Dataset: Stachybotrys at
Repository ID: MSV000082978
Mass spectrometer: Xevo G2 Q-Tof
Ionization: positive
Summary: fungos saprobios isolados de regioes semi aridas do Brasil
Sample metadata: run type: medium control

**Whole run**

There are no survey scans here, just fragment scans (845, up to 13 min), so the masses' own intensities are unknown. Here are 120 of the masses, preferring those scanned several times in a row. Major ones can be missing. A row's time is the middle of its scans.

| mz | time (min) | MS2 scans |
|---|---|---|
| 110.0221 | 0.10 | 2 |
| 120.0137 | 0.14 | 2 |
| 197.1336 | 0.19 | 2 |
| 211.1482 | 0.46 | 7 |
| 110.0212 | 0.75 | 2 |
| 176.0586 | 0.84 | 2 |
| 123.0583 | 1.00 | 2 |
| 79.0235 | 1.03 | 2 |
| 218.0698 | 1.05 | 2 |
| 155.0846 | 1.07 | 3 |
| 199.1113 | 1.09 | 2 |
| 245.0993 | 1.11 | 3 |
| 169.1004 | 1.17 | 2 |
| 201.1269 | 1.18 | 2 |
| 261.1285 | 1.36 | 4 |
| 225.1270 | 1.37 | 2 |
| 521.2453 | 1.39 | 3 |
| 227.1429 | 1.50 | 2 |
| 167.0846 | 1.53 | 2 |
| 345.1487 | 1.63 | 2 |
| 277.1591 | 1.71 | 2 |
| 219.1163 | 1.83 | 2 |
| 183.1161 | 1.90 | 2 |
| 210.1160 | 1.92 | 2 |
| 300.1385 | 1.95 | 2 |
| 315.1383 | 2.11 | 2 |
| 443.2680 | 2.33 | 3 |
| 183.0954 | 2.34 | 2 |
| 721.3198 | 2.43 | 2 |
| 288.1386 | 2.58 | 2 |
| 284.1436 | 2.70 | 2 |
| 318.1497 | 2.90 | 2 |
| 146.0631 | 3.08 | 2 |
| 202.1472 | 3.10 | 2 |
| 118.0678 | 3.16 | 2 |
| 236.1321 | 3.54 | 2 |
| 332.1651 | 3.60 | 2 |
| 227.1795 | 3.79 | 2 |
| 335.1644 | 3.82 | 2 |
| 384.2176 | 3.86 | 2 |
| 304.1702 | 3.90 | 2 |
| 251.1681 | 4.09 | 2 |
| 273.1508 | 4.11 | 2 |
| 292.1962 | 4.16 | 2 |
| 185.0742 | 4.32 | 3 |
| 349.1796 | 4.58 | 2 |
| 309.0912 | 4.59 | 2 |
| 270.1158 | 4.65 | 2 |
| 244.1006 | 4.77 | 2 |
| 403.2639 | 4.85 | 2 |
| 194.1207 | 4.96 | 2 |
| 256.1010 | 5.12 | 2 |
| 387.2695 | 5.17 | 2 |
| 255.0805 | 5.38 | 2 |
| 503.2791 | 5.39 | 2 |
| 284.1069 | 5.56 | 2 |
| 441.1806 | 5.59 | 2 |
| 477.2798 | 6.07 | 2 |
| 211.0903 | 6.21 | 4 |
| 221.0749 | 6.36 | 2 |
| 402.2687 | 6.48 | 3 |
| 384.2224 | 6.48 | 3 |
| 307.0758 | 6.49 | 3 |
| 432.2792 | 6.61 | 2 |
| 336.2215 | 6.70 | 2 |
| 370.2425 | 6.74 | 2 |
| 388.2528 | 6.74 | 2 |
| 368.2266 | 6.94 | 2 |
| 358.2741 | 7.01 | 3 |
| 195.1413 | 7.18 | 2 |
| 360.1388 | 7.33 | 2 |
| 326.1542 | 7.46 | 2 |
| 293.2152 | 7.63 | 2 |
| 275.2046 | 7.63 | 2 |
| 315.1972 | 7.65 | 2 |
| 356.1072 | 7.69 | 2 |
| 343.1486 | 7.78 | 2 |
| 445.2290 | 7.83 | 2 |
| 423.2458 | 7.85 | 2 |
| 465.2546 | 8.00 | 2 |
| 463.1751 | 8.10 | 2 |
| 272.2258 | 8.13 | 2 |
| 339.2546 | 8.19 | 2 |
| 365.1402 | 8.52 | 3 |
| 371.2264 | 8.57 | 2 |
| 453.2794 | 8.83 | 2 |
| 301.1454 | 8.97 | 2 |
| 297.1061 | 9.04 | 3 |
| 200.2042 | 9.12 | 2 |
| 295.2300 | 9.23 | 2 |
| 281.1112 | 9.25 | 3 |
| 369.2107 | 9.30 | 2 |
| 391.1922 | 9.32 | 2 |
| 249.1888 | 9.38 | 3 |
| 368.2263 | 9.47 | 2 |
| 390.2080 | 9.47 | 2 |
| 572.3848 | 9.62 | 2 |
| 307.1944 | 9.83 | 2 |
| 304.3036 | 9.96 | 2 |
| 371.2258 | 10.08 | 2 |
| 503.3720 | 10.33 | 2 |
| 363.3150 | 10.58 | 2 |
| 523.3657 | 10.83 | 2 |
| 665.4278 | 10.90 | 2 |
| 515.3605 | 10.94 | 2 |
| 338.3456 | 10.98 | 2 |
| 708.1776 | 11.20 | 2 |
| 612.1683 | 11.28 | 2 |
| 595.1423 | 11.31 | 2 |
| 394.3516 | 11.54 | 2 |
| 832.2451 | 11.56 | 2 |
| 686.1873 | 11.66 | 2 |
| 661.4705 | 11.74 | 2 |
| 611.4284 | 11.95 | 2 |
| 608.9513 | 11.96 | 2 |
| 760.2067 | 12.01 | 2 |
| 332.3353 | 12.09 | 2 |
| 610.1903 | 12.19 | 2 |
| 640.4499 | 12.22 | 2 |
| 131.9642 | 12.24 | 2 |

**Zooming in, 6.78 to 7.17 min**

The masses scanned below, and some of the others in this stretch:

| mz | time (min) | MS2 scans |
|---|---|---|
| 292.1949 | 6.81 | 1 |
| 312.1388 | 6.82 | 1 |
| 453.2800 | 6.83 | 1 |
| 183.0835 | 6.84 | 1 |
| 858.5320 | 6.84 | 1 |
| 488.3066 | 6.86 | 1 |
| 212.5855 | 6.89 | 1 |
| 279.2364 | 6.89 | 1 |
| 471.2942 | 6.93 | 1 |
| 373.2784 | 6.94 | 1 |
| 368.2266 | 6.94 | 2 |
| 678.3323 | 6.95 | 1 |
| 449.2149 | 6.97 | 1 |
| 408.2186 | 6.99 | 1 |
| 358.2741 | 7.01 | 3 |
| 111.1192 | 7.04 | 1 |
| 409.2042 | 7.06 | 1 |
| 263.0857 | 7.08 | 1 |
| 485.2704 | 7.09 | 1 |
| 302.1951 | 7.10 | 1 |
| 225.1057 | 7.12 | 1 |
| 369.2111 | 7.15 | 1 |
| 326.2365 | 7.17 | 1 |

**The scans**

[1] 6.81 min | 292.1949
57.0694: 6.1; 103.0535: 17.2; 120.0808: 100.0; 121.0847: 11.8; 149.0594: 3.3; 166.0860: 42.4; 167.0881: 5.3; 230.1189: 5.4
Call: [M+H]+ of C17H25NO3, probably Phe-C8:0, CCCCCCCC(=O)NC(Cc1ccccc1)C(=O)O.
Peak assignments: 57.0694 C4H9+ (piece *CCCC); 103.0535 C8H7+; 120.0808 C8H10N+ phenylalanine immonium; 166.0860 C9H12NO2+ (piece *NC(Cc1ccccc1)C(=O)O)
Structure candidates for C17H25NO3 [M+H]+, most likely first: Phe-C8:0, CCCCCCCC(=O)NC(Cc1ccccc1)C(=O)O, p=70%; something else, p=30%

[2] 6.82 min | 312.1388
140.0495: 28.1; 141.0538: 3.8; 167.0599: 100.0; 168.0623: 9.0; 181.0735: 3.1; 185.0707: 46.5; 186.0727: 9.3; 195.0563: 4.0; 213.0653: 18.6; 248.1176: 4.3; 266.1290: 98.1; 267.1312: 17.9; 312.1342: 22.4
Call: Tentatively CC(C)C(NC(=O)c1cc2c(cn1)[nH]c1ccccc12)C(=O)O (C17H17N3O3, [M+H]+).
Peak assignments: 140.0495 C10H6N+; 167.0599 C11H7N2+; 185.0707 C11H9N2O+; 213.0653 C12H9N2O2+ (C5H9NO lost); 248.1176 C16H14N3+ (CH2O2 + H2O lost); 266.1290 C16H16N3O+ (CH2O2 lost); 312.1342 C17H18N3O3+ (precursor)
Structure candidates for C17H17N3O3 [M+H]+, most likely first: CC(C)C(NC(=O)c1cc2c(cn1)[nH]c1ccccc12)C(=O)O, p=57%; CC(C)C(NC(=O)c1nccc2c1[nH]c1ccccc12)C(=O)O (in silico), p=5%; something else, p=38%

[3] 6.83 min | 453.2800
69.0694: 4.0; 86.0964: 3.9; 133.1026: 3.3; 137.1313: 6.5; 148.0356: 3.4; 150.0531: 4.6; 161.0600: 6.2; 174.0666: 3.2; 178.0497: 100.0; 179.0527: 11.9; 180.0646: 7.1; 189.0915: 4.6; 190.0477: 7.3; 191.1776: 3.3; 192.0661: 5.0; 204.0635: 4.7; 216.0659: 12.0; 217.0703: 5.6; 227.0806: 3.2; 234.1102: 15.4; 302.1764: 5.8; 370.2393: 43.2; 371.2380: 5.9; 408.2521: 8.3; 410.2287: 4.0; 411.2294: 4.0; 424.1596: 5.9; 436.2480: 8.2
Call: Best ion formula, uncertain: C27H37N2O4+.
Peak assignments: 69.0694 C5H9+; 137.1313 C10H17+; 161.0600 C10H9O2+; 178.0497 C9H8NO3+; 180.0646 C9H10NO3+; 189.0915 C12H13O2+; 192.0661 C10H10NO3+; 216.0659 C12H10NO3+; 408.2521 C26H34NO3+ (CH3NO lost); 411.2294 C24H31N2O4+ (C3H6 lost); 436.2480 C27H34NO4+ (NH3 lost)

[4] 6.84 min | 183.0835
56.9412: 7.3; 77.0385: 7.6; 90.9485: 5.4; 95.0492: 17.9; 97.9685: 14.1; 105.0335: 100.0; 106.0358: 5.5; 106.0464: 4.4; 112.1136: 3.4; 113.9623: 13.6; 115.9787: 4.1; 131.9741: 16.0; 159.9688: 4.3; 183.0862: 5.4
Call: [M+H]+ of C13H10O, probably Benzophenone, O=C(c1ccccc1)c1ccccc1. Class: Benzene and substituted derivatives.
Peak assignments: 77.0385 C6H5+ phenyl; 95.0492 C6H7O+ (C7H4 lost); 105.0335 C7H5O+ benzoyl
Structure candidates for C13H10O [M+H]+, most likely first: Benzophenone, O=C(c1ccccc1)c1ccccc1, p=71%; 1-phenylhepta-2,4-diyn-1-one, CCC#CC#CC(=O)c1ccccc1, p=6%; 2-cyclopenta-2,4-dien-1-ylidene-1-phenylethanone, O=C(C=C1C=CC=C1)c1ccccc1, p=5%; C=C1C=CC=C1C(=O)c1ccccc1 (in silico), p=3%; something else, p=15%

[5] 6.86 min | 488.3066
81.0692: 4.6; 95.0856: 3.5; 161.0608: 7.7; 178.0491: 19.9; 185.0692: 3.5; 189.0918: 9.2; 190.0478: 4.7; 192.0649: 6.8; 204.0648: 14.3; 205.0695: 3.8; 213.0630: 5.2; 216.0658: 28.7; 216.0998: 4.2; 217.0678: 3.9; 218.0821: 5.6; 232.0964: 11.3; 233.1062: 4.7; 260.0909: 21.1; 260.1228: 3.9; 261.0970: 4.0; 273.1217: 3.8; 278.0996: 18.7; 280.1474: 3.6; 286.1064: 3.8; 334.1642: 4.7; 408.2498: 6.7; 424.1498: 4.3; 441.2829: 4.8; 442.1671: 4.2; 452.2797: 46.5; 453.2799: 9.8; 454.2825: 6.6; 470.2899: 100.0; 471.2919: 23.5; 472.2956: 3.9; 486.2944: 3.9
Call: Ion C28H42NO6+, likely [M+H]+ of C28H41NO6; structure open.
Peak assignments: 81.0692 C6H9+; 178.0491 C9H8NO3+; 189.0918 C12H13O2+; 192.0649 C10H10NO3+; 204.0648 C11H10NO3+; 216.0658 C12H10NO3+; 218.0821 C12H12NO3+; 232.0964 C13H14NO3+; 260.0909 C14H14NO4+; 334.1642 C18H24NO5+; 452.2797 C28H38NO4+ (2 H2O lost); 470.2899 C28H40NO5+ (H2O lost)

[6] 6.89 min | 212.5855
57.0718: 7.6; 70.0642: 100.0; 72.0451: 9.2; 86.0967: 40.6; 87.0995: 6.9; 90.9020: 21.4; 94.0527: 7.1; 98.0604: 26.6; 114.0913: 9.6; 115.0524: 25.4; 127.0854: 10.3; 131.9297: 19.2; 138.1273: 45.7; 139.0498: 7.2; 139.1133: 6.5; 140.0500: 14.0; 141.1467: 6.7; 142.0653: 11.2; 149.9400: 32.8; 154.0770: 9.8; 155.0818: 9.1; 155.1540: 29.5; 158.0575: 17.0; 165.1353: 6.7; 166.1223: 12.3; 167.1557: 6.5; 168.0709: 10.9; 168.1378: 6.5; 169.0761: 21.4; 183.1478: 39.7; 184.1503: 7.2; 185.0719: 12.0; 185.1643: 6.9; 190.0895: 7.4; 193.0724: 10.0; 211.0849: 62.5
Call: Formula: undetermined. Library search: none.

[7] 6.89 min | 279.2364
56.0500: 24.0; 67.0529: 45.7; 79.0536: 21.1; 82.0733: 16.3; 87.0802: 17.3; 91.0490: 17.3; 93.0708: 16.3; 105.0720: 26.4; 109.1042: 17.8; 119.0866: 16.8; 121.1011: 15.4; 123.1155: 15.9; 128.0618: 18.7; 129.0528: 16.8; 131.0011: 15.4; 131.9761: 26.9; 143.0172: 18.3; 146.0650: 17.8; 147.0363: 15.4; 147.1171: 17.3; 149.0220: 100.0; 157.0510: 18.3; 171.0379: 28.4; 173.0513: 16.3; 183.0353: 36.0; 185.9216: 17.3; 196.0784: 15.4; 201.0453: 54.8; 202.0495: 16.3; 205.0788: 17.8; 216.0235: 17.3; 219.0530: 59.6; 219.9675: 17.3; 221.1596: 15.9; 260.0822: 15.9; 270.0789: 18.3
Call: Best ion formula, uncertain: C18H31O2+. A better scan would help confirm this.

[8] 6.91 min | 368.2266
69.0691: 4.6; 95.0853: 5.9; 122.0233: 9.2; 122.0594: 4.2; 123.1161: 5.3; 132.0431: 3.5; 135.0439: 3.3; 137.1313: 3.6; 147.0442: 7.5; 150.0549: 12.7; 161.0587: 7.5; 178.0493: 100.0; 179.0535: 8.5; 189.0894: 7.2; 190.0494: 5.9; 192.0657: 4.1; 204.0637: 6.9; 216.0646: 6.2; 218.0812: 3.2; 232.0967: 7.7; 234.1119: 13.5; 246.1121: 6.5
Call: Best ion formula, uncertain: C23H30NO3+.
Peak assignments: 69.0691 C5H9+; 95.0853 C7H11+; 122.0233 C6H4NO2+; 122.0594 C7H8NO+; 123.1161 C9H15+; 147.0442 C9H7O2+; 150.0549 C8H8NO2+; 161.0587 C10H9O2+; 178.0493 C9H8NO3+; 189.0894 C12H13O2+; 190.0494 C10H8NO3+; 192.0657 C10H10NO3+; 204.0637 C11H10NO3+; 216.0646 C12H10NO3+; 232.0967 C13H14NO3+; 234.1119 C13H16NO3+; 246.1121 C14H16NO3+

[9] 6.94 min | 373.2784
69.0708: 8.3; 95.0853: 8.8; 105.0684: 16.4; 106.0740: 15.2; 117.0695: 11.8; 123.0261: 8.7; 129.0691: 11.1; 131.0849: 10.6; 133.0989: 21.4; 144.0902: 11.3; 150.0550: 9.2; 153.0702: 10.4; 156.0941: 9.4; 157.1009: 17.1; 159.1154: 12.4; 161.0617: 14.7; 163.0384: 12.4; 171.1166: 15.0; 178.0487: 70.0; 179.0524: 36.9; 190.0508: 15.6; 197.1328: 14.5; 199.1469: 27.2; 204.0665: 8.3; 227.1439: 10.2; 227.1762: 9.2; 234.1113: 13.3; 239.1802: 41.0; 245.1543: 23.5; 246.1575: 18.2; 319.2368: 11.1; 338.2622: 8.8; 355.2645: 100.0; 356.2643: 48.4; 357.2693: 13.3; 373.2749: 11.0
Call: The ion is C24H37O3+.
Peak assignments: 69.0708 C5H9+; 95.0853 C7H11+; 117.0695 C9H9+; 129.0691 C10H9+; 131.0849 C10H11+; 153.0702 C12H9+; 157.1009 C12H13+; 159.1154 C12H15+; 163.0384 C9H7O3+; 171.1166 C13H15+; 197.1328 C15H17+; 199.1469 C15H19+; 227.1439 C16H19O+; 239.1802 C18H23+; 245.1543 C16H21O2+; 355.2645 C24H35O2+ (H2O lost); 373.2749 C24H37O3+ (precursor)
Structure candidates for C24H40O5 [M+H-2H2O]+, most likely first: cholic acid, CC(CCC(=O)O)C1CCC2C3C(O)CC4CC(O)CCC4(C)C3CC(O)C12C, p=26%; something else, p=74%

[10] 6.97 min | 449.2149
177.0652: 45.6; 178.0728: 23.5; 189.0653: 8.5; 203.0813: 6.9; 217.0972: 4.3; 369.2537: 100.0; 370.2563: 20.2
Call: Ion C23H33N2O5S+, likely [M+H]+ of C23H32N2O5S; structure open.
Peak assignments: 177.0652 C9H9N2O2+; 178.0728 C9H10N2O2+•; 189.0653 C10H9N2O2+; 203.0813 C11H11N2O2+; 217.0972 C12H13N2O2+; 369.2537 C23H33N2O2+ (SO3 lost)
Structure candidates for C23H32N2O5S [M+H]+, most likely first: Chartarutine D, CC(C)=CCCC(C)=CCCC(C)=CCc1c(O)cc2c(c1OS(=O)(=O)O)CN=C2N, p=49%; something else, p=51%

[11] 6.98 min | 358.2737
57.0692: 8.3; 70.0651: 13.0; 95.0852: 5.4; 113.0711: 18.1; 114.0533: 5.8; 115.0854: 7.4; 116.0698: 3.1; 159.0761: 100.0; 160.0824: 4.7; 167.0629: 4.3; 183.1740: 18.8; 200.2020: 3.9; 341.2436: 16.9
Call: [M+H]+ of C18H35N3O4; a weak lead is Citrulline-C12:0, CCCCCCCCCCCC(=O)NC(CCCNC(N)=O)C(=O)O or something close to it. The candidate was generated in silico.
Peak assignments: 57.0692 C4H9+; 70.0651 C4H8N+; 95.0852 C7H11+; 113.0711 C5H9N2O+; 115.0854 C5H11N2O+; 159.0761 C6H11N2O3+; 183.1740 C12H23O+; 341.2436 C18H33N2O4+ (NH3 lost)

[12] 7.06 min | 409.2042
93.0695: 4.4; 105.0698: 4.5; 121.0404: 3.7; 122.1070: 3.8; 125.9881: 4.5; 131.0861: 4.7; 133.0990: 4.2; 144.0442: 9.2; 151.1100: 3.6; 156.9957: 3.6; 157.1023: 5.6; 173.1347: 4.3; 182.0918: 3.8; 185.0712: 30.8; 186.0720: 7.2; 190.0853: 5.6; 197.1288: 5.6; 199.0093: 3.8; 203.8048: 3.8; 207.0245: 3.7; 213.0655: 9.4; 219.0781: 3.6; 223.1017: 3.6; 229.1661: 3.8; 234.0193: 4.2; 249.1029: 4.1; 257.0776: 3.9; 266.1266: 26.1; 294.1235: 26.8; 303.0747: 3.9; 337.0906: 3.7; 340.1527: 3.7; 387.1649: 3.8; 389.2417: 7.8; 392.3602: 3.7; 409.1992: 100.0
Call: Fragments with one fitting formula: 131.0861 C10H11+, 105.0698 C8H9+, 93.0695 C7H9+. Formula: undetermined. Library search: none.

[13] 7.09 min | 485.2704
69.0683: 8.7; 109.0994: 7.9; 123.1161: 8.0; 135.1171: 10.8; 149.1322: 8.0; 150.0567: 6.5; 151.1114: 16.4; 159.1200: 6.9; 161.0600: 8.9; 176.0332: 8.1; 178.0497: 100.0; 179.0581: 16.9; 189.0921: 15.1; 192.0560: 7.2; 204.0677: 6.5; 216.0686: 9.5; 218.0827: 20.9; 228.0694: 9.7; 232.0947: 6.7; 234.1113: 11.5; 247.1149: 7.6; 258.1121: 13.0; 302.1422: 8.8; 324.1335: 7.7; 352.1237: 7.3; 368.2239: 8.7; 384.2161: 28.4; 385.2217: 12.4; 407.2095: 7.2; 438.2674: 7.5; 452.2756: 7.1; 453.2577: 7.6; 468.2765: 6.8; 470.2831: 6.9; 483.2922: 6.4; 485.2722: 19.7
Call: Fragments with one fitting formula: 149.1322 C11H17+, 135.1171 C10H15+, 123.1161 C9H15+. Formula: undetermined. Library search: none.

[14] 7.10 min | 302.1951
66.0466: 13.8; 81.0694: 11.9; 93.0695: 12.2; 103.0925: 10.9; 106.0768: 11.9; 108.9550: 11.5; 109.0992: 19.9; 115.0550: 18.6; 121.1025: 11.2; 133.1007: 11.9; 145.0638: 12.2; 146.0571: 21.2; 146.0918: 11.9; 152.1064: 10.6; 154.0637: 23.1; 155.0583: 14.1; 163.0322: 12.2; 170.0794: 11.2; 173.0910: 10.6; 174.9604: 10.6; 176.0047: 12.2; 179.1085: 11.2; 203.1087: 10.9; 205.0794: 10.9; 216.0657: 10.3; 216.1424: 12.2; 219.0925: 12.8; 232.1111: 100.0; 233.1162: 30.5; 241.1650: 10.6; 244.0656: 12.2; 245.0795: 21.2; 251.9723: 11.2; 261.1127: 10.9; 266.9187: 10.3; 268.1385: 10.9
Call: Fragments with one fitting formula: 133.1007 C10H13+, 115.0550 C9H7+, 93.0695 C7H9+, 81.0694 C6H9+. Formula: undetermined. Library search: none.

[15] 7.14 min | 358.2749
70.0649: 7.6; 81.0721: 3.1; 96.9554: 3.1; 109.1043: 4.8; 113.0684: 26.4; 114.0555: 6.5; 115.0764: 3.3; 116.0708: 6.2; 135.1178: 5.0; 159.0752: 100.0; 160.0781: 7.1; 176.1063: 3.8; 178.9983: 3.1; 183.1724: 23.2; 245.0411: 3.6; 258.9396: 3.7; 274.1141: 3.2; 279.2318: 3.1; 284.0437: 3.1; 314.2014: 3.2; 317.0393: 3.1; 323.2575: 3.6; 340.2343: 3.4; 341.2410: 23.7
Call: [M+H]+ of C18H35N3O4; a weak lead is Citrulline-C12:0, CCCCCCCCCCCC(=O)NC(CCCNC(N)=O)C(=O)O or something close to it. The candidate was generated in silico.
Peak assignments: 70.0649 C4H8N+; 114.0555 C5H8NO2+; 116.0708 C5H10NO2+; 159.0752 C6H11N2O3+; 341.2410 C18H33N2O4+ (NH3 lost)

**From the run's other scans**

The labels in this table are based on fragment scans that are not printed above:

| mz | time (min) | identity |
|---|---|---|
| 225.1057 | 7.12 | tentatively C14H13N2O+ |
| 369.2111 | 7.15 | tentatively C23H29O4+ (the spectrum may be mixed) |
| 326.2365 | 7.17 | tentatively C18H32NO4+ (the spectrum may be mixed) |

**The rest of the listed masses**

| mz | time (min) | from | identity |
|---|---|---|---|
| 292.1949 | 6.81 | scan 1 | likely Phe-C8:0, C17H25NO3 [M+H]+ |
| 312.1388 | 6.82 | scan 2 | tentatively CC(C)C(NC(=O)c1cc2c(cn1)[nH]c1ccccc12)C(=O)O, C17H17N3O3 [M+H]+ |
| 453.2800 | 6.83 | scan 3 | tentatively C27H37N2O4+ |
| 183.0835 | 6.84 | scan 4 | likely Benzophenone, C13H10O [M+H]+, usually a lab contaminant |
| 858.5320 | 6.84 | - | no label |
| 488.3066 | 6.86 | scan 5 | probably C28H41NO6 [M+H]+ |
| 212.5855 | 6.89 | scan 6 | no label |
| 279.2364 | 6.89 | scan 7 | tentatively C18H31O2+ |
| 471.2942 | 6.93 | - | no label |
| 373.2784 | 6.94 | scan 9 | C24H37O3+ |
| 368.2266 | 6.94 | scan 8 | tentatively C23H30NO3+ |
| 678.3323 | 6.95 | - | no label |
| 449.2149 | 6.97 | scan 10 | probably C23H32N2O5S [M+H]+ |
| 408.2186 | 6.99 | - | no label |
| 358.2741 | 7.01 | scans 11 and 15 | tentatively Citrulline-C12:0 or an isomer, C18H35N3O4 [M+H]+ |
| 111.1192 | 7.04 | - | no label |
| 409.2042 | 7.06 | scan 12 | no label |
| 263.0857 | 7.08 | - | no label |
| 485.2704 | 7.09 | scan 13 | no label |
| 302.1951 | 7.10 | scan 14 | no label |